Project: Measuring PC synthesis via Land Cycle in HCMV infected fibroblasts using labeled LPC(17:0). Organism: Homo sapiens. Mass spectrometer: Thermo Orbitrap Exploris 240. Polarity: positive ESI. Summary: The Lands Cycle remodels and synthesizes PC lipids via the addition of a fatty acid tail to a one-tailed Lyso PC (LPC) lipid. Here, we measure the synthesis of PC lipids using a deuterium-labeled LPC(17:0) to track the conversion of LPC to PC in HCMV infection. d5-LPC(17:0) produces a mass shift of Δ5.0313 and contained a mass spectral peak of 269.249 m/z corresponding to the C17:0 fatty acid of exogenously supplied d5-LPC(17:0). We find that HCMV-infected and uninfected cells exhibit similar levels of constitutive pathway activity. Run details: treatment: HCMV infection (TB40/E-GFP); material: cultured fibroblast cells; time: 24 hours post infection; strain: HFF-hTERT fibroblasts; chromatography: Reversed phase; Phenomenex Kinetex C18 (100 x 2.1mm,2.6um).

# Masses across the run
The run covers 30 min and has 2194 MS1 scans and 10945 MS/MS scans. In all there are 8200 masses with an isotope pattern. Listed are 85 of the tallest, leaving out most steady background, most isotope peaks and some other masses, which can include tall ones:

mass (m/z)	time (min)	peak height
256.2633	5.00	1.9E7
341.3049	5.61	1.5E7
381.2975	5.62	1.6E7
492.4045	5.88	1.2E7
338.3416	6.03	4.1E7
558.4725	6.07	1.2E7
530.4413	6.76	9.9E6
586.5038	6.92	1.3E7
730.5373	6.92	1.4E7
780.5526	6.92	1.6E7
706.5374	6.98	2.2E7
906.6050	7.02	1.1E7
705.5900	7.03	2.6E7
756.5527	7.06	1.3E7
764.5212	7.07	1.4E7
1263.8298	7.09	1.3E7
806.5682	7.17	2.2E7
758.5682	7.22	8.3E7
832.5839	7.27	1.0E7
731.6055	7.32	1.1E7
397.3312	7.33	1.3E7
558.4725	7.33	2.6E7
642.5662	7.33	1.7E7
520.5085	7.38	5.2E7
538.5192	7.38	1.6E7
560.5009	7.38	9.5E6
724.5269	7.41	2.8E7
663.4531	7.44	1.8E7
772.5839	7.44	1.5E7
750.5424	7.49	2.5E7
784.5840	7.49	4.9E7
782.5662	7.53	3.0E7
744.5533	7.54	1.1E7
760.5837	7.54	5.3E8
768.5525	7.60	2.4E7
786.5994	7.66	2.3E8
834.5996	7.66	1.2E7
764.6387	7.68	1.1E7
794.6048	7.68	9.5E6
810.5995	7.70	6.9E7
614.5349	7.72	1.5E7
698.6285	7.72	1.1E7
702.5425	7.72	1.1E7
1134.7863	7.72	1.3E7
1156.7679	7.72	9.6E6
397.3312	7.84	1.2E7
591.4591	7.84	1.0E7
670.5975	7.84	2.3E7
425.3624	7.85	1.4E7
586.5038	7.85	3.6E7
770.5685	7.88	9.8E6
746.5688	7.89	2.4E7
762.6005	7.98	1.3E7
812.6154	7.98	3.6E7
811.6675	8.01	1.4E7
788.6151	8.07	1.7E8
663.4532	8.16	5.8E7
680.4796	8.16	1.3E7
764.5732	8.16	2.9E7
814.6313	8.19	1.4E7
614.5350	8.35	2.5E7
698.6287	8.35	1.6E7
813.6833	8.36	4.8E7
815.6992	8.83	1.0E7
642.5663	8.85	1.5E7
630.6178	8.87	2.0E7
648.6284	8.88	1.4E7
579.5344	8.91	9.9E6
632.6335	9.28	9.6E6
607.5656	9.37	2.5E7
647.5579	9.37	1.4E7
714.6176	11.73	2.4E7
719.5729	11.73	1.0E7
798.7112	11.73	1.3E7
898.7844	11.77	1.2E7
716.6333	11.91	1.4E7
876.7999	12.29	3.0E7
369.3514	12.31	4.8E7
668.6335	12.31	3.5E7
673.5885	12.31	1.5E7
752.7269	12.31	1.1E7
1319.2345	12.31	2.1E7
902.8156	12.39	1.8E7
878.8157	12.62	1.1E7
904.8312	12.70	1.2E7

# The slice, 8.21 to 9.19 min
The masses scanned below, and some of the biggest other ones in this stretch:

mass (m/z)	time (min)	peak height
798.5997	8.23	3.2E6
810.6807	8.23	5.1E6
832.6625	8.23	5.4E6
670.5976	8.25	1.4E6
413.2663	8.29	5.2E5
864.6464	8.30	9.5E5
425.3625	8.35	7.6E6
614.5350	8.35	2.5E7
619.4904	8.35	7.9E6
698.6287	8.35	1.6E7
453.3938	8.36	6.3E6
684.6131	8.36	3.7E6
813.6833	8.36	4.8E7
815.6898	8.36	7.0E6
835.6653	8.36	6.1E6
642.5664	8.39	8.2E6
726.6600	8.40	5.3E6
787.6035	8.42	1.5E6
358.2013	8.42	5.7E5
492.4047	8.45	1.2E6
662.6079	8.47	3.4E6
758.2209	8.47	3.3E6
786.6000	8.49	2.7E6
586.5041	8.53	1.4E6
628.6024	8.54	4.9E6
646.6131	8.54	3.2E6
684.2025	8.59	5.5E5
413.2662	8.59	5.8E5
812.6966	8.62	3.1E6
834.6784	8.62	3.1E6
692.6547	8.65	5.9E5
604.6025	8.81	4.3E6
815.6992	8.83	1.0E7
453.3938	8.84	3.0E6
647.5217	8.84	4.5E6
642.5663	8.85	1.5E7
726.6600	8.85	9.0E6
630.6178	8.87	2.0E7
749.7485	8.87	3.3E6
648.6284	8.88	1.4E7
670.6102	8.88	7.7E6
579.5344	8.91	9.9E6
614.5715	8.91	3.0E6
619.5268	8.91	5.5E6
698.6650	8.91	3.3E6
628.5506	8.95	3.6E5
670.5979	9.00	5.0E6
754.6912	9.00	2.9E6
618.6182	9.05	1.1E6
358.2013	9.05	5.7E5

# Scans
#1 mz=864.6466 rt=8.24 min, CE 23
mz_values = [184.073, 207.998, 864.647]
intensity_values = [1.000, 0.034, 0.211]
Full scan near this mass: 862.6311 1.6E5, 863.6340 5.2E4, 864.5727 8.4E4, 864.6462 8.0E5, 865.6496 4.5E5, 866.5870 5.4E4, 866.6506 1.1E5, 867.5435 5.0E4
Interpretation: Lipid PC 42:5 (C50H90NO8P, [M+H]+); chains and positions are not fixed. Confidence 1.00.
Annotated peaks: 864.647 C50H91NO8P+ (precursor); 184.073 C5H15NO4P+

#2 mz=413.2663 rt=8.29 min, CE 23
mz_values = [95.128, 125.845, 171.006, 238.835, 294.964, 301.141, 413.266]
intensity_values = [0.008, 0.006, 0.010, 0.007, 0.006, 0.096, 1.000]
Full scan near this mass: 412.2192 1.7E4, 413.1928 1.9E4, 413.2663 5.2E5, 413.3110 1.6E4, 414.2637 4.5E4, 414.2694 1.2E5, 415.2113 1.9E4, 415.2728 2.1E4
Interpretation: [M+Na]+ of C24H38O4; a weak lead is Dioctyl Phthalate, CCCCCCCCOC(=O)c1ccccc1C(=O)OCCCCCCCC or something close to it. Confidence 0.52. Likely class: Benzene and substituted derivatives.
Annotated peaks: 413.266 C24H38NaO4+ (precursor); 301.141 C16H22NaO4+

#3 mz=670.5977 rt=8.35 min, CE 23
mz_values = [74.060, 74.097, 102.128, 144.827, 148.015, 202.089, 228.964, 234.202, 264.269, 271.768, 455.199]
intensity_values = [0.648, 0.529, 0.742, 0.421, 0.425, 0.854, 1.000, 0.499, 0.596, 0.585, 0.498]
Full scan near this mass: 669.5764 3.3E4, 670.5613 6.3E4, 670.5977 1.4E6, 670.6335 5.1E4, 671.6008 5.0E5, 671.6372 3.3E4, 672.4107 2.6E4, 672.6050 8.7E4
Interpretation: Composition C40H80NO6+; not identified further. A better scan would help confirm this.

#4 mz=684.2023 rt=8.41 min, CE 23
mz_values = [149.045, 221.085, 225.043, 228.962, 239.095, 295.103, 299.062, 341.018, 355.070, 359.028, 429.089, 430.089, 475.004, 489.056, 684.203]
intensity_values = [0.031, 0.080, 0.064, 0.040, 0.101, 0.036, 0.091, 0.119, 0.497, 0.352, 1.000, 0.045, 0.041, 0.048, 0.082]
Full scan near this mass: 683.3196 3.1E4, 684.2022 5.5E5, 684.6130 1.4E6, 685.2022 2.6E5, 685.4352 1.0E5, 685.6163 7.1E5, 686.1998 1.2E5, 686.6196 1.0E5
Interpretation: Reads as siloxane background ion. Confidence 0.95. The spectrum may be mixed.

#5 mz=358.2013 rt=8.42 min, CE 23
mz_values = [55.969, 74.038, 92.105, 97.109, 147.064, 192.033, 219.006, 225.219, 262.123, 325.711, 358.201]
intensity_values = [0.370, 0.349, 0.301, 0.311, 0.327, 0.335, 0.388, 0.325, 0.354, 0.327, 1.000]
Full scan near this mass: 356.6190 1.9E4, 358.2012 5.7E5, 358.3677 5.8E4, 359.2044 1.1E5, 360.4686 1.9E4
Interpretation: Best ion formula, uncertain: C21H28NO4+. A better scan would help confirm this.

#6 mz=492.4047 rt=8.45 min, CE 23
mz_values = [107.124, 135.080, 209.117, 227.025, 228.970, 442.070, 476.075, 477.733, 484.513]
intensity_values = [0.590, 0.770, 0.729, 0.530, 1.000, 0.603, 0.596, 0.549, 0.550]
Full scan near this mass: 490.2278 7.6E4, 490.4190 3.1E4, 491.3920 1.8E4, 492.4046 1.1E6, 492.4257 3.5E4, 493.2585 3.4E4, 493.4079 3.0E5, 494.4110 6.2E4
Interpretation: Best ion formula, uncertain: C30H54NO4+. A better scan would help confirm this. Some main peaks are unassigned, so the spectrum may be mixed.

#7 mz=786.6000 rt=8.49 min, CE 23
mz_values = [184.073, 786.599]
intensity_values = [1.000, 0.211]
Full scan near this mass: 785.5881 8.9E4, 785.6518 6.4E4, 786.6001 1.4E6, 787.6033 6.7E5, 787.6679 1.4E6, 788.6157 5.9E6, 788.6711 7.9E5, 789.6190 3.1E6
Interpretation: Composition C44H85NO8P+; not identified further. Confidence 0.95. Likely class: Glycerophospholipids. A better scan would help confirm this.
Annotated peaks: 786.599 C44H85NO8P+ (precursor); 184.073 C5H15NO4P+

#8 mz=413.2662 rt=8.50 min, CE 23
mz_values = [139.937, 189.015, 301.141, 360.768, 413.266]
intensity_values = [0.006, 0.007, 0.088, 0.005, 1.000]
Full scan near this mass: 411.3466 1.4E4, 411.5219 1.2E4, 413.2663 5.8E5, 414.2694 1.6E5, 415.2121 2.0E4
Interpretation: [M+Na]+ of C24H38O4; a weak lead is Diisooctyl phthalate, CC(C)CCCCCOC(=O)c1ccccc1C(=O)OCCCCCC(C)C or something close to it. Confidence 0.52. Likely class: Benzene and substituted derivatives.
Annotated peaks: 413.266 C24H38NaO4+ (precursor); 301.141 C16H22NaO4+; 189.015 C8H6NaO4+

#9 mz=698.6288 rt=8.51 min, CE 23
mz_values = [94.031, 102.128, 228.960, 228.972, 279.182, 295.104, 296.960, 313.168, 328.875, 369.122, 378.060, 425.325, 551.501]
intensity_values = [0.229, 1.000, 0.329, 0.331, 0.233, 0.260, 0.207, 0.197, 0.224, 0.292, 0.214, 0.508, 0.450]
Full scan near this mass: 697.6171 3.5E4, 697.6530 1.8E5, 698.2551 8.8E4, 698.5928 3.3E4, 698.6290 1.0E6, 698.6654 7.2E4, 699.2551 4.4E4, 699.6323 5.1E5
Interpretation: Best ion formula, uncertain: C42H84NO6+.

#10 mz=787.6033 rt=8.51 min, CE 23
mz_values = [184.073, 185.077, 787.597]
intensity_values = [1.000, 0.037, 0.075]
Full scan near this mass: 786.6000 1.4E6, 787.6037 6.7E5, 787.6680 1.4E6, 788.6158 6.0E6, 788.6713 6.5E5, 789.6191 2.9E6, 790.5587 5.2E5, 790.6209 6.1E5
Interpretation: Composition C44H85NO8P+; not identified further. Confidence 0.95. Likely class: Glycerophospholipids. The selected precursor is its M+1 isotope peak. The spectrum may be mixed.

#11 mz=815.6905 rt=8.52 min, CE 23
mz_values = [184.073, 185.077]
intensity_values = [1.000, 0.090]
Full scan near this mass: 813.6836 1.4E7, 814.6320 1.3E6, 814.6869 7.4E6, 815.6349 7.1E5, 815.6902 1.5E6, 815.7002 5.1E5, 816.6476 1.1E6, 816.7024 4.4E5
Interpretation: Probably SM 42:2;O2, C47H93N2O6P, as [M+H]+. The selected precursor is its M+2 isotope peak. Confidence 0.78.

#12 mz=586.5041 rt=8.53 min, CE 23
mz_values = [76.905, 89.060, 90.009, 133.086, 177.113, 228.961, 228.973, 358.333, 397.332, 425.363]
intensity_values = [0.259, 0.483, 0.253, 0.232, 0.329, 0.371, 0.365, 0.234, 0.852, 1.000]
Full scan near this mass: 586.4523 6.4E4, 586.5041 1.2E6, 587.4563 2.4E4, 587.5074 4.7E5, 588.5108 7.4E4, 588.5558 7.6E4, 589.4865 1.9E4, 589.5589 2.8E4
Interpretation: Best ion formula, uncertain: C34H68NO6+.
Annotated peaks: 425.363 C26H49O4+; 397.332 C24H45O4+

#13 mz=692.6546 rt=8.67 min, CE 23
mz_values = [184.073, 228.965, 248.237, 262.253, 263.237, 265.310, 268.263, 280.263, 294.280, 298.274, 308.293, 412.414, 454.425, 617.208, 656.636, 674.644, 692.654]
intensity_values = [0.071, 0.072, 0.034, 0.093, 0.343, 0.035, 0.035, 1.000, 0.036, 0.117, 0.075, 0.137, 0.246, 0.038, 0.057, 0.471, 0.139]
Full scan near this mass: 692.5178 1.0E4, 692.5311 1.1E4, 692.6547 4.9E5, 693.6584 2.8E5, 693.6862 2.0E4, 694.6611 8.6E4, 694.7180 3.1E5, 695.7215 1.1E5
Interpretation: Lipid Cer 44:2;O3 (C44H85NO4, [M+H]+); chains and positions are not fixed. Confidence 0.92.
Annotated peaks: 692.654 C44H86NO4+ (precursor); 674.644 C44H84NO3+; 656.636 C44H82NO2+; 454.425 C28H56NO3+; 412.414 C26H54NO2+; 298.274 C18H36NO2+; 280.263 C18H34NO+; 263.237 C18H31O+; 262.253 C18H32N+

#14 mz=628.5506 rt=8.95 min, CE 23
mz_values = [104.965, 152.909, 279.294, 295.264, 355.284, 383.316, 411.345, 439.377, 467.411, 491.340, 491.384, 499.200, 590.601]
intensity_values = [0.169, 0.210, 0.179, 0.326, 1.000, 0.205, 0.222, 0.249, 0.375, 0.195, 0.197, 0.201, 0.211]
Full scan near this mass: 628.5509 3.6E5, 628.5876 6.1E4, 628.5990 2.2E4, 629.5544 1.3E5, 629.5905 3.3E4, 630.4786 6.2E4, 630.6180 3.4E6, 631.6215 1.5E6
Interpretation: Level 3: TG 34:0 | C37H70O6 | [M+NH4]+. Only the total of carbons and double bonds is known.
Annotated peaks: 439.377 C27H51O4+; 383.316 C23H43O4+; 355.284 C21H39O4+

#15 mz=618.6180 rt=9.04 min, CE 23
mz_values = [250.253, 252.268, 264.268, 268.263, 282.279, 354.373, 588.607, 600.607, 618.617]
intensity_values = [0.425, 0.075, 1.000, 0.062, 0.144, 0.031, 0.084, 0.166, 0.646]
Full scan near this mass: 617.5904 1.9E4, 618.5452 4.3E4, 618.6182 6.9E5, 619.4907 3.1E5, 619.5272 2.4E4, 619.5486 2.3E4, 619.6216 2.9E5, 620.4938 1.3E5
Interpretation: Cer 41:1;O2, C41H81NO3, [M+H-H2O]+; ceramide by its class-specific fragments. Only the total of carbons and double bonds is known.
Annotated peaks: 618.617 C41H80NO2+ (precursor); 600.607 C41H78NO+; 588.607 C40H78NO+; 282.279 C18H36NO+; 268.263 C17H34NO+; 264.268 C18H34N+; 252.268 C17H34N+; 250.253 C17H32N+

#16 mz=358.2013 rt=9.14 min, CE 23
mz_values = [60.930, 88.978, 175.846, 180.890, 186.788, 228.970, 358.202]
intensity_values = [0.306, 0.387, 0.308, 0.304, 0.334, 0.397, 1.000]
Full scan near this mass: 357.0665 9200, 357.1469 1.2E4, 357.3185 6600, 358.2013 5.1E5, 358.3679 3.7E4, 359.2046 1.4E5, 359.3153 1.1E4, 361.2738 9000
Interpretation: Best ion formula, uncertain: C21H28NO4+. A better scan would help confirm this.

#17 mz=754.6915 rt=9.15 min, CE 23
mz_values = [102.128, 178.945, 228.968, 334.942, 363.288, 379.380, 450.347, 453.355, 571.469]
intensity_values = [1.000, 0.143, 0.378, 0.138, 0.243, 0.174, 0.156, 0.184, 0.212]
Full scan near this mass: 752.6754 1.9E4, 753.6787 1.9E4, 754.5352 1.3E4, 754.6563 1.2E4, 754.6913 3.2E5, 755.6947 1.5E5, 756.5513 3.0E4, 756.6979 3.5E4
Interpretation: Best ion formula, uncertain: C46H92NO6+. Confidence 0.88.
Annotated peaks: 363.288 C23H39O3+

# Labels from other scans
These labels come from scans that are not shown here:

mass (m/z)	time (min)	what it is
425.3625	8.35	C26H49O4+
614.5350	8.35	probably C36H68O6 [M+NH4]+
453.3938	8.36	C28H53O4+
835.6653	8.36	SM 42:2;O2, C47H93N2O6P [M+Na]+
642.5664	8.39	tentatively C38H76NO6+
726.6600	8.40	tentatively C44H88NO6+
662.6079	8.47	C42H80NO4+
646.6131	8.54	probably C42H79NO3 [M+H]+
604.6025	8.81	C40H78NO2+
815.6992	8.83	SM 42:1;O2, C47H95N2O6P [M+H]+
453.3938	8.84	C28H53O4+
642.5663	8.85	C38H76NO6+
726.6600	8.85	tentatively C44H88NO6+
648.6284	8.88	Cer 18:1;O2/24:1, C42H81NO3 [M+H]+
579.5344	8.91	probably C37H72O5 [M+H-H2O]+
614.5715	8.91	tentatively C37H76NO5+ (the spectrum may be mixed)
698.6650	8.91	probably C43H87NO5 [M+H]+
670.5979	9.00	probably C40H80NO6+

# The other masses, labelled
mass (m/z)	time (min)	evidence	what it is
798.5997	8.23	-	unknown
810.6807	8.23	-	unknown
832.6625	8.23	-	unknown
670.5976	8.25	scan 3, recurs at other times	probably C40H80NO6+ (perhaps background, or a peak's tail)
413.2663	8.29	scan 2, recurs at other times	tentatively Dioctyl Phthalate or an isomer, C24H38O4 [M+Na]+, usually a lab contaminant (perhaps background, or a peak's tail)
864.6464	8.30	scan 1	PC 42:5, C50H90NO8P [M+H]+
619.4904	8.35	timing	probably [M+Na]+ of the molecule that gives 614.5350 (C36H68O6)
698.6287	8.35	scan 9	tentatively C42H84NO6+
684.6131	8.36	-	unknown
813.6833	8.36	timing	probably [M+H]+ of the molecule that gives 835.6653 (SM 42:2;O2)
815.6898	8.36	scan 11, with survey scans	probably an isotope peak of 813.6833
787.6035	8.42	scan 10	perhaps an isotope peak of C44H85NO8P+
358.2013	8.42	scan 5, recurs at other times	tentatively C21H28NO4+ (perhaps background, or a peak's tail)
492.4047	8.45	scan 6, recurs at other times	tentatively C30H54NO4+ (the spectrum may be mixed) (perhaps background, or a peak's tail)
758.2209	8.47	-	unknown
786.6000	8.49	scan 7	probably C44H85NO8P+
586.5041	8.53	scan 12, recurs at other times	tentatively C34H68NO6+ (perhaps background, or a peak's tail)
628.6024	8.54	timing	probably [M+H-H2O]+ of the molecule that gives 646.6131 (C42H79NO3)
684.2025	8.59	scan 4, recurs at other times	probably a siloxane background ion (perhaps background, or a peak's tail)
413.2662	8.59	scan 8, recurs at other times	tentatively Diisooctyl phthalate or an isomer, C24H38O4 [M+Na]+, usually a lab contaminant (perhaps background, or a peak's tail)
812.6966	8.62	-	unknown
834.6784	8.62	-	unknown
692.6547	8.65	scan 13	Cer 44:2;O3, C44H85NO4 [M+H]+
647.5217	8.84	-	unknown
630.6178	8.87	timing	probably [M+H-H2O]+ of the molecule that gives 648.6284 (Cer 18:1;O2/24:1)
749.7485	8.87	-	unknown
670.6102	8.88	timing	probably [M+Na]+ of the molecule that gives 648.6284 (Cer 18:1;O2/24:1)
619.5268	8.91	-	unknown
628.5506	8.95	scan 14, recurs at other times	TG 34:0, C37H70O6 [M+NH4]+ (perhaps background, or a peak's tail)
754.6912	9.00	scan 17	tentatively C46H92NO6+
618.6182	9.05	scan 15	Cer 41:1;O2, C41H81NO3 [M+H-H2O]+
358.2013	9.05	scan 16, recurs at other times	tentatively C21H28NO4+ (perhaps background, or a peak's tail)

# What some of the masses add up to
- At 8.35 min, 2 masses probably come from one molecule, C36H68O6: 614.5350 [M+NH4]+ and 619.4904 [M+Na]+.
- At 8.36 min, 2 masses probably come from one molecule, SM 42:2;O2 (C47H93N2O6P): 835.6653 [M+Na]+ and 813.6833 [M+H]+.
- At 8.54 min, 2 masses probably come from one molecule, C42H79NO3: 646.6131 [M+H]+ and 628.6024 [M+H-H2O]+.
- At 8.88 min, 3 masses probably come from one molecule, Cer 18:1;O2/24:1 (C42H81NO3): 648.6284 [M+H]+, 670.6102 [M+Na]+ and 630.6178 [M+H-H2O]+.